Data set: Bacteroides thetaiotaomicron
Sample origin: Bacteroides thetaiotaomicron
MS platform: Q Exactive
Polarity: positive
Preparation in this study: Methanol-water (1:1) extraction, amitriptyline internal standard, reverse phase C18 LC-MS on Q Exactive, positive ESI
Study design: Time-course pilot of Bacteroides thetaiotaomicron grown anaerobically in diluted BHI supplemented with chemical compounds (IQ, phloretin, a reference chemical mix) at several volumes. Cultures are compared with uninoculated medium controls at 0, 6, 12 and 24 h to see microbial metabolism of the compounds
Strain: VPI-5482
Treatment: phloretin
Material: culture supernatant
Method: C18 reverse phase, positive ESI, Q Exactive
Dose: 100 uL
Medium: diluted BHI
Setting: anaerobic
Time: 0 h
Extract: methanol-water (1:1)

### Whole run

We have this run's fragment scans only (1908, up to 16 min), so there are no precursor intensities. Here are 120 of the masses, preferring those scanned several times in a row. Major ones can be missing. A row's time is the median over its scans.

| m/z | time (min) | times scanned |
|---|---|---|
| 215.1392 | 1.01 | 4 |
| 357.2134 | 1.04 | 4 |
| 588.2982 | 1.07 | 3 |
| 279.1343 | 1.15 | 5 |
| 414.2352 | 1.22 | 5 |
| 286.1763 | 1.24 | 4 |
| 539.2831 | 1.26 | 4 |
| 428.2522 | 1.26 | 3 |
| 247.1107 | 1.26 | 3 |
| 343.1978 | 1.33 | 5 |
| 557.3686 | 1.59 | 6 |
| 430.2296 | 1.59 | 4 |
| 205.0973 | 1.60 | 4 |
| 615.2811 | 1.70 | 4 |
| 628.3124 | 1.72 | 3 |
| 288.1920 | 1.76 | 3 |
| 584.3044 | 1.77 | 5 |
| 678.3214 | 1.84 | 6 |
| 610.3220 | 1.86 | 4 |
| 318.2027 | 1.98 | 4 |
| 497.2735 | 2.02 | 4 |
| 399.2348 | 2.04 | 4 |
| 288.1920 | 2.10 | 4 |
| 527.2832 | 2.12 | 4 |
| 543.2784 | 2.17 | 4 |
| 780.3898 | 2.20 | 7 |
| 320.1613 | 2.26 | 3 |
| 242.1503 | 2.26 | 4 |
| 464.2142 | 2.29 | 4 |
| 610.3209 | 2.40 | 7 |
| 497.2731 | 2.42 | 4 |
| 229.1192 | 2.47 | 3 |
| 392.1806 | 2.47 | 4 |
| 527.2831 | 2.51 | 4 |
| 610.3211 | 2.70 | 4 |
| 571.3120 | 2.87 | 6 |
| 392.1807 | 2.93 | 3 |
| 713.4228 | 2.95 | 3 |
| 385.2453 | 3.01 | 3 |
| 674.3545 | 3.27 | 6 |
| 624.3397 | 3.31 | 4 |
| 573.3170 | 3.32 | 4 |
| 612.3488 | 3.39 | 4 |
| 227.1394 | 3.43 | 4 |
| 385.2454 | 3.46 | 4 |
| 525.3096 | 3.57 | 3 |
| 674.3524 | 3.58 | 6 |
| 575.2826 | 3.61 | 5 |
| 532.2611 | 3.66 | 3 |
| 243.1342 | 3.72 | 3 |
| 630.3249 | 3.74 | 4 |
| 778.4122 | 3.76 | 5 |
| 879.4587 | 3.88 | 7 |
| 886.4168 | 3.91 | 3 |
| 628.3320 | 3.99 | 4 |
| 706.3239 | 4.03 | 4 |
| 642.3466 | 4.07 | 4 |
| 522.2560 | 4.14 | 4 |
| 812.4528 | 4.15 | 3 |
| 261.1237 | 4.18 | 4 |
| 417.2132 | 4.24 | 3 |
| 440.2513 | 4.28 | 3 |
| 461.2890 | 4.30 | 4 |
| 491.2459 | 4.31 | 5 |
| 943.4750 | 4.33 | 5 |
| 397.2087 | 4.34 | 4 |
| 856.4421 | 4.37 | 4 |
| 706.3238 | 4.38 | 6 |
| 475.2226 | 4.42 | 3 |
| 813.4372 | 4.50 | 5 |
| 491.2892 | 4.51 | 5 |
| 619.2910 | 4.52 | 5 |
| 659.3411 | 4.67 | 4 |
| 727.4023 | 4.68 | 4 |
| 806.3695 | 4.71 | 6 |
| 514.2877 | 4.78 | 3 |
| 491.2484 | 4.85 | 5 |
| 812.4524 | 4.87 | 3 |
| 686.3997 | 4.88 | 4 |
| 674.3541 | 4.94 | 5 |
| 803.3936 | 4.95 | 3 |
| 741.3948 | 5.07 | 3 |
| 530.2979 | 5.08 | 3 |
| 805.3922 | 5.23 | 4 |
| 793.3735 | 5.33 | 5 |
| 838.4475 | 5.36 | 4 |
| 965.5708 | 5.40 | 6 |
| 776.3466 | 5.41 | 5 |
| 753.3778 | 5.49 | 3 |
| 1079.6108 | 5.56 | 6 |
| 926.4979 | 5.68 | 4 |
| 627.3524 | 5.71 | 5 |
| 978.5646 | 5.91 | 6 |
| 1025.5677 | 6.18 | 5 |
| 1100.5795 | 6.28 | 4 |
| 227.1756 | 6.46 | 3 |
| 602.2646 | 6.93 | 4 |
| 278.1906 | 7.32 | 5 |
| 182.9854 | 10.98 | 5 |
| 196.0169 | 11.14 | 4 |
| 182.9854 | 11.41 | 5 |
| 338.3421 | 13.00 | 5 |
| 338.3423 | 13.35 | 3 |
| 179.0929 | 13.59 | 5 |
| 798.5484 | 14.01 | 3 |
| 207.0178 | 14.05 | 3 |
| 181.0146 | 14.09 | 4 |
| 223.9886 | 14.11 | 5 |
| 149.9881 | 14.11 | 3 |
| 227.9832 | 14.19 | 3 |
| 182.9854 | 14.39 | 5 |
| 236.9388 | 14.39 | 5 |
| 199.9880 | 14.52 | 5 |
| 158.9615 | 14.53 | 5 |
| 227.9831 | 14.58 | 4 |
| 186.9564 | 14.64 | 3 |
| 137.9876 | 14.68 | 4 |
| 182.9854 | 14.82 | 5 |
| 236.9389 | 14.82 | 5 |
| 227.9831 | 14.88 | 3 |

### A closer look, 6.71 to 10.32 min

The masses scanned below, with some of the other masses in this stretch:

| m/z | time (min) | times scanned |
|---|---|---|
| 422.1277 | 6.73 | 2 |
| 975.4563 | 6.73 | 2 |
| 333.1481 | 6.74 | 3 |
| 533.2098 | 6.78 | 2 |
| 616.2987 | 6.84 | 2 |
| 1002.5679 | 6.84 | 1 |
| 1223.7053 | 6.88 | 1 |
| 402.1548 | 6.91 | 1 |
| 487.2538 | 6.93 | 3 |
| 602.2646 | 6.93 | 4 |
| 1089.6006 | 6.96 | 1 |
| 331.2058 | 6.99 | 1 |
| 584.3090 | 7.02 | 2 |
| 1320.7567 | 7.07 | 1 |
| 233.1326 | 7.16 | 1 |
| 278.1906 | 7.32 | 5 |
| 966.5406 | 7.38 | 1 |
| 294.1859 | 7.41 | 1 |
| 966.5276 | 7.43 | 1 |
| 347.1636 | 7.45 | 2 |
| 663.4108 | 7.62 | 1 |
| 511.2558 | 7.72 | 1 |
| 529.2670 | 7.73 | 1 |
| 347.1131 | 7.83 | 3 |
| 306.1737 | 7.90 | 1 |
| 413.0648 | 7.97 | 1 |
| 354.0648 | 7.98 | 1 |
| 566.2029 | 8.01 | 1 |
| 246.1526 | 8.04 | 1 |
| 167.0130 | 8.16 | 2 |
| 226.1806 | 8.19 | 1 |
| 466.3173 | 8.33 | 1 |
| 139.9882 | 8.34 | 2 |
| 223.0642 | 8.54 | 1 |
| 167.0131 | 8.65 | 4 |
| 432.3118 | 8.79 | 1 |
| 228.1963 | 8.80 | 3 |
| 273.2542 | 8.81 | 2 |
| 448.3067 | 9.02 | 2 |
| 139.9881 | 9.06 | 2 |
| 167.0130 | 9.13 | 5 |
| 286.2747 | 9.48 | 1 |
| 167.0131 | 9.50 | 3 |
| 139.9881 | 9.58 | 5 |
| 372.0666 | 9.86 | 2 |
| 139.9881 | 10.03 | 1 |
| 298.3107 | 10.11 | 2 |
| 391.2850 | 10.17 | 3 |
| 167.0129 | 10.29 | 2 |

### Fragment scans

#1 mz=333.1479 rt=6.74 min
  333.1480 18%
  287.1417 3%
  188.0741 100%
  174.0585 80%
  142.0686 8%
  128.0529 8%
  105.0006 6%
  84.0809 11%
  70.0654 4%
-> Fragment formulas: 188.0741 C8H14NO2S+, 174.0585 C7H12NO2S+, 142.0686 C7H12NS+, 128.0529 C6H10NS+, 105.0006 C3H5O2S+, 84.0809 C5H10N+. Likely formula C14H24N2O5S ([M+H]+, ion C14H25N2O5S+). Estimated probability 0.98. Class: Carboxylic acids and derivatives.

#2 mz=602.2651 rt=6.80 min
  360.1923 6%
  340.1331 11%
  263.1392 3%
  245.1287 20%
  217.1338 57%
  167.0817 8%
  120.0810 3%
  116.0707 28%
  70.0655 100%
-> Peaks explained: 245.1287 C14H17N2O2+, 217.1338 C13H17N2O+, 116.0707 C5H10NO2+, 70.0655 C4H8N+. Likely formula C29H39N5O7S ([M+H]+, ion C29H40N5O7S+). Estimated probability 0.99.
Ranked candidates for C29H39N5O7S [M+H]+: CSCCC(NC(=O)C1CCC(=O)N1)C(=O)N1CCCC1C(=O)NC(Cc1ccccc1)C(=O)N1CCCC1C(=O)O (in silico), p=0.21 | other, p=0.79

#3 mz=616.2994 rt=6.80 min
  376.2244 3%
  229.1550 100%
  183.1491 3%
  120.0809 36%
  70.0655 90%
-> Likely formula C30H41N5O9 ([M+H]+, ion C30H42N5O9+). Estimated probability 0.97.
Ranked candidates for C30H41N5O9 [M+H]+: CCC(C)C(NC(=O)C1CCCN1C(=O)C(Cc1ccccc1)NC(=O)C(CCC(=O)O)NC(=O)C1CCC(=O)N1)C(=O)O (in silico), p=0.12 | CC(C)CC(NC(=O)C1CCCN1C(=O)C(Cc1ccccc1)NC(=O)C(CCC(=O)O)NC(=O)C1CCC(=O)N1)C(=O)O (in silico), p=0.09 | other, p=0.79

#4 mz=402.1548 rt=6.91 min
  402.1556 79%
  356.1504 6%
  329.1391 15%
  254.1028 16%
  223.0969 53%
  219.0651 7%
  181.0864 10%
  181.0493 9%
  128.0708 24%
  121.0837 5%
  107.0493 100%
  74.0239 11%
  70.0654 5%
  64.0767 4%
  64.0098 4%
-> Composition C21H24NO7+; not identified further. Estimated probability 0.92.

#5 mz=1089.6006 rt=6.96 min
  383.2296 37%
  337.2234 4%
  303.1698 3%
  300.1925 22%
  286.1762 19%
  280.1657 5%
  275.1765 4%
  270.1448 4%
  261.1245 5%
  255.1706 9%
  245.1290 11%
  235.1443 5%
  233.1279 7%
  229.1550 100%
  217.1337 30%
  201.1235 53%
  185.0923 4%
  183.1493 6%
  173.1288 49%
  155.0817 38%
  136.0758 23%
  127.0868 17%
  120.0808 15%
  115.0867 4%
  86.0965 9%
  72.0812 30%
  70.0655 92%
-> Assigned ions: 229.1550 C11H21N2O3+, 201.1235 C9H17N2O3+, 173.1288 C8H17N2O2+, 155.0817 C7H11N2O2+, 72.0812 C4H10N+, 70.0655 C4H8N+. Composition C55H81N10O13+; not identified further. Estimated probability 0.96.

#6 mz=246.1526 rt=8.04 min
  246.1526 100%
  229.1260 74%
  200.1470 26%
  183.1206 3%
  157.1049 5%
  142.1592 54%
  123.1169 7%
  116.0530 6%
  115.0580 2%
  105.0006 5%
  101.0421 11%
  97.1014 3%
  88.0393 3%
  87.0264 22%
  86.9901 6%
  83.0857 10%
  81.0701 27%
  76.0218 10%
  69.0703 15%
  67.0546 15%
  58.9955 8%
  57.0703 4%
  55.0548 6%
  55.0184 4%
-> Mass differences fit NH3 to 229.1260, CH2O2 to 200.1470. [M+H]+ of C12H23NO2S, probably 2-octyl-1,3-thiazolidine-4-carboxylic acid, CCCCCCCCC1NC(C(=O)O)CS1. Estimated probability 0.70. Class: Carboxylic acids and derivatives.
Ranked candidates for C12H23NO2S [M+H]+: 2-octyl-1,3-thiazolidine-4-carboxylic acid, CCCCCCCCC1NC(C(=O)O)CS1, p=0.70 | other, p=0.30

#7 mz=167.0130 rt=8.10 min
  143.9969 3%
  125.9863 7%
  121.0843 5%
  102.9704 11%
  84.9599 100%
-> Likely inorganic or metal-containing ion. Estimated probability 0.80.

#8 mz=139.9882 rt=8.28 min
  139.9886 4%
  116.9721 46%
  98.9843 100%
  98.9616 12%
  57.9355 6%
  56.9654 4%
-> Likely inorganic or metal-containing ion. Estimated probability 0.80.

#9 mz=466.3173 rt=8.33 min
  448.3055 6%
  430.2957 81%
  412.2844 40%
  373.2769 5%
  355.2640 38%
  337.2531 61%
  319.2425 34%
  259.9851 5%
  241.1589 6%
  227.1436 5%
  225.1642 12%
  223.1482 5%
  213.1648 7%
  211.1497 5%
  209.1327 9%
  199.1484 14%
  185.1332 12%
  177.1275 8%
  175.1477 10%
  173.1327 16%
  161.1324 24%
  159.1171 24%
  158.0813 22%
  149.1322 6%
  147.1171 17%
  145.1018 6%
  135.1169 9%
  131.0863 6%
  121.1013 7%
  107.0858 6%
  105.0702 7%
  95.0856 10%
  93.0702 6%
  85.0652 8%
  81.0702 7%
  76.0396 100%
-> Mass differences fit 2 H2O to 430.2957, 3 H2O to 412.2844. Tentatively glycohyocholic acid, CC(CCC(=O)NCC(=O)O)C1CCC2C3C(O)C(O)C4CC(O)CCC4(C)C3CCC12C (C26H43NO6, [M+H]+). Estimated probability 0.68. Class: Steroids and steroid derivatives.
Ranked candidates for C26H43NO6 [M+H]+: glycohyocholic acid, CC(CCC(=O)NCC(=O)O)C1CCC2C3C(O)C(O)C4CC(O)CCC4(C)C3CCC12C, p=0.68 | other, p=0.32

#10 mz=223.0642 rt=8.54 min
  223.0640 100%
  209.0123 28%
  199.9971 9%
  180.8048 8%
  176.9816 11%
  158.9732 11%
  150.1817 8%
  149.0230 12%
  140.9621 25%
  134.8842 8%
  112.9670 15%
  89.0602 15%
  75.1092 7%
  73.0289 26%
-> By mass alone: 89.0602 C4H9O2+, 73.0289 C3H5O2+. Formula: undetermined. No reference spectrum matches.

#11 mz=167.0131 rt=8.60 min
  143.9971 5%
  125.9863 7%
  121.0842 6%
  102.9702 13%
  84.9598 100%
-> Likely inorganic or metal-containing ion. Estimated probability 0.80.

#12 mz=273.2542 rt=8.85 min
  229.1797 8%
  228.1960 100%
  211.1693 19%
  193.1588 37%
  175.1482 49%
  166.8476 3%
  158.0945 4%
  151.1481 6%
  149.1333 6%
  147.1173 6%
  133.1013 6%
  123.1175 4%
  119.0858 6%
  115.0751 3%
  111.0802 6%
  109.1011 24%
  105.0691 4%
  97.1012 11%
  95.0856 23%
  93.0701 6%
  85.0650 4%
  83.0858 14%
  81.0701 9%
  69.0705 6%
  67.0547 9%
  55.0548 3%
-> Mass differences fit C2H7N to 228.1960. By mass alone: 109.1011 C8H13+, 97.1012 C7H13+, 95.0856 C7H11+, 83.0858 C6H11+, 81.0701 C6H9+. Formula candidates: C15H33N2O2+ 0.11. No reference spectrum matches.

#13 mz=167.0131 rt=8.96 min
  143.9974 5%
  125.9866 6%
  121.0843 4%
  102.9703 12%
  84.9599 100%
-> Likely inorganic or metal-containing ion. Estimated probability 0.80.

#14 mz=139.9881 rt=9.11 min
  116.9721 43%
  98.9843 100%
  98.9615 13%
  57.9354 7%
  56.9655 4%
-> Likely inorganic or metal-containing ion. Estimated probability 0.80.

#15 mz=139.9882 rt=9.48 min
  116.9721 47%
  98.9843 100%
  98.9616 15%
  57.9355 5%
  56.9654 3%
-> Likely inorganic or metal-containing ion. Estimated probability 0.80.

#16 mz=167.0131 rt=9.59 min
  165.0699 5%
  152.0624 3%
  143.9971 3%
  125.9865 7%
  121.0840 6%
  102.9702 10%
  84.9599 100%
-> Likely inorganic or metal-containing ion. Estimated probability 0.80.

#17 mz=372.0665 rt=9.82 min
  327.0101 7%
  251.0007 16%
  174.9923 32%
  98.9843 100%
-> Formula candidates: C9H20NNaO11P+ 0.08. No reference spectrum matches.

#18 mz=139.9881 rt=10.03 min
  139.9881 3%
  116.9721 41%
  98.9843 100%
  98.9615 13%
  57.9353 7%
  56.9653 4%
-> Likely inorganic or metal-containing ion. Estimated probability 0.80.

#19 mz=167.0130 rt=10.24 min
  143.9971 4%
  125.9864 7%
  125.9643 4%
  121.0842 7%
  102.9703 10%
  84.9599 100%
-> Likely inorganic or metal-containing ion. Estimated probability 0.80.

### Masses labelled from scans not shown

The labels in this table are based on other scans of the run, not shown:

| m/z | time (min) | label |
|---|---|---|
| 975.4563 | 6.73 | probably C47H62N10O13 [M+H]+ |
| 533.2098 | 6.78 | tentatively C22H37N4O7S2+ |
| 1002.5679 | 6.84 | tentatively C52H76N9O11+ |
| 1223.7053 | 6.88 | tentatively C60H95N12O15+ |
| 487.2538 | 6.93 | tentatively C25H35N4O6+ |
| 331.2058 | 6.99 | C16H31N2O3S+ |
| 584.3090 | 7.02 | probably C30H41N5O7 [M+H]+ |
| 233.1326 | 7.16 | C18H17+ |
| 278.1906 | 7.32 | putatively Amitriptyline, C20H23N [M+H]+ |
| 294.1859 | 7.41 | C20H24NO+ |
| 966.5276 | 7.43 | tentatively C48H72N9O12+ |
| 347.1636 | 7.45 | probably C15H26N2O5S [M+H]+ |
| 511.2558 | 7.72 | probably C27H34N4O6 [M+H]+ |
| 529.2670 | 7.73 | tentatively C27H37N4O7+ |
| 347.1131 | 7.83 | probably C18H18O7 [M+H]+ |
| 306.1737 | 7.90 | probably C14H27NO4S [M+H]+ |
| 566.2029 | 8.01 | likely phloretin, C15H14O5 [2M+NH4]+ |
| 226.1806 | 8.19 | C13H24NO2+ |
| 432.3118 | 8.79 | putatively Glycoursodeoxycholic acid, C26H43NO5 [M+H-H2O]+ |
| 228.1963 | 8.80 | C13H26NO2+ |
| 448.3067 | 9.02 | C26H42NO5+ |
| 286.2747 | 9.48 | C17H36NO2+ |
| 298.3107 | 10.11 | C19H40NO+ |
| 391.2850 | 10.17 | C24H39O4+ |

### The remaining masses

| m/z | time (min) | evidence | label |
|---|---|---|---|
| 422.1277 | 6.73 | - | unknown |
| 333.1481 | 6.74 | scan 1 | probably C14H24N2O5S [M+H]+ |
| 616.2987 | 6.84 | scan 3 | probably C30H41N5O9 [M+H]+ |
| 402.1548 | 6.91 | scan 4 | C21H24NO7+ |
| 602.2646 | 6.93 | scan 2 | probably C29H39N5O7S [M+H]+ |
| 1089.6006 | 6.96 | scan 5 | C55H81N10O13+ |
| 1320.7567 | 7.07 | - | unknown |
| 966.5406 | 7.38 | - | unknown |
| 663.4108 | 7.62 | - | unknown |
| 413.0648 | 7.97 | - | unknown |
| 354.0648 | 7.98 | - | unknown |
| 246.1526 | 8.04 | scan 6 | likely 2-octyl-1,3-thiazolidine-4-carboxylic acid, C12H23NO2S [M+H]+ |
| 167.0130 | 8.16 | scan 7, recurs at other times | probably an inorganic or metal-containing ion (perhaps background, or a peak's tail) |
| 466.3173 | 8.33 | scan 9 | tentatively glycohyocholic acid, C26H43NO6 [M+H]+ |
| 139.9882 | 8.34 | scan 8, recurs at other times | probably an inorganic or metal-containing ion (perhaps background, or a peak's tail) |
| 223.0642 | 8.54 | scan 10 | unknown |
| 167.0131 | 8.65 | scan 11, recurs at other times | probably an inorganic or metal-containing ion (perhaps background, or a peak's tail) |
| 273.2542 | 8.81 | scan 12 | unknown |
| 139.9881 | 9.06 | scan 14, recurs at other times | probably an inorganic or metal-containing ion (perhaps background, or a peak's tail) |
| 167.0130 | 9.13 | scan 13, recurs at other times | probably an inorganic or metal-containing ion (perhaps background, or a peak's tail) |
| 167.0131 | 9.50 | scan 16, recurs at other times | probably an inorganic or metal-containing ion (perhaps background, or a peak's tail) |
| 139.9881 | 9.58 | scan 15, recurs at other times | probably an inorganic or metal-containing ion (perhaps background, or a peak's tail) |
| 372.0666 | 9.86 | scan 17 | unknown |
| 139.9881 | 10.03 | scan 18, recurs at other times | probably an inorganic or metal-containing ion (perhaps background, or a peak's tail) |
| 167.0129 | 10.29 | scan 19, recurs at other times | probably an inorganic or metal-containing ion (perhaps background, or a peak's tail) |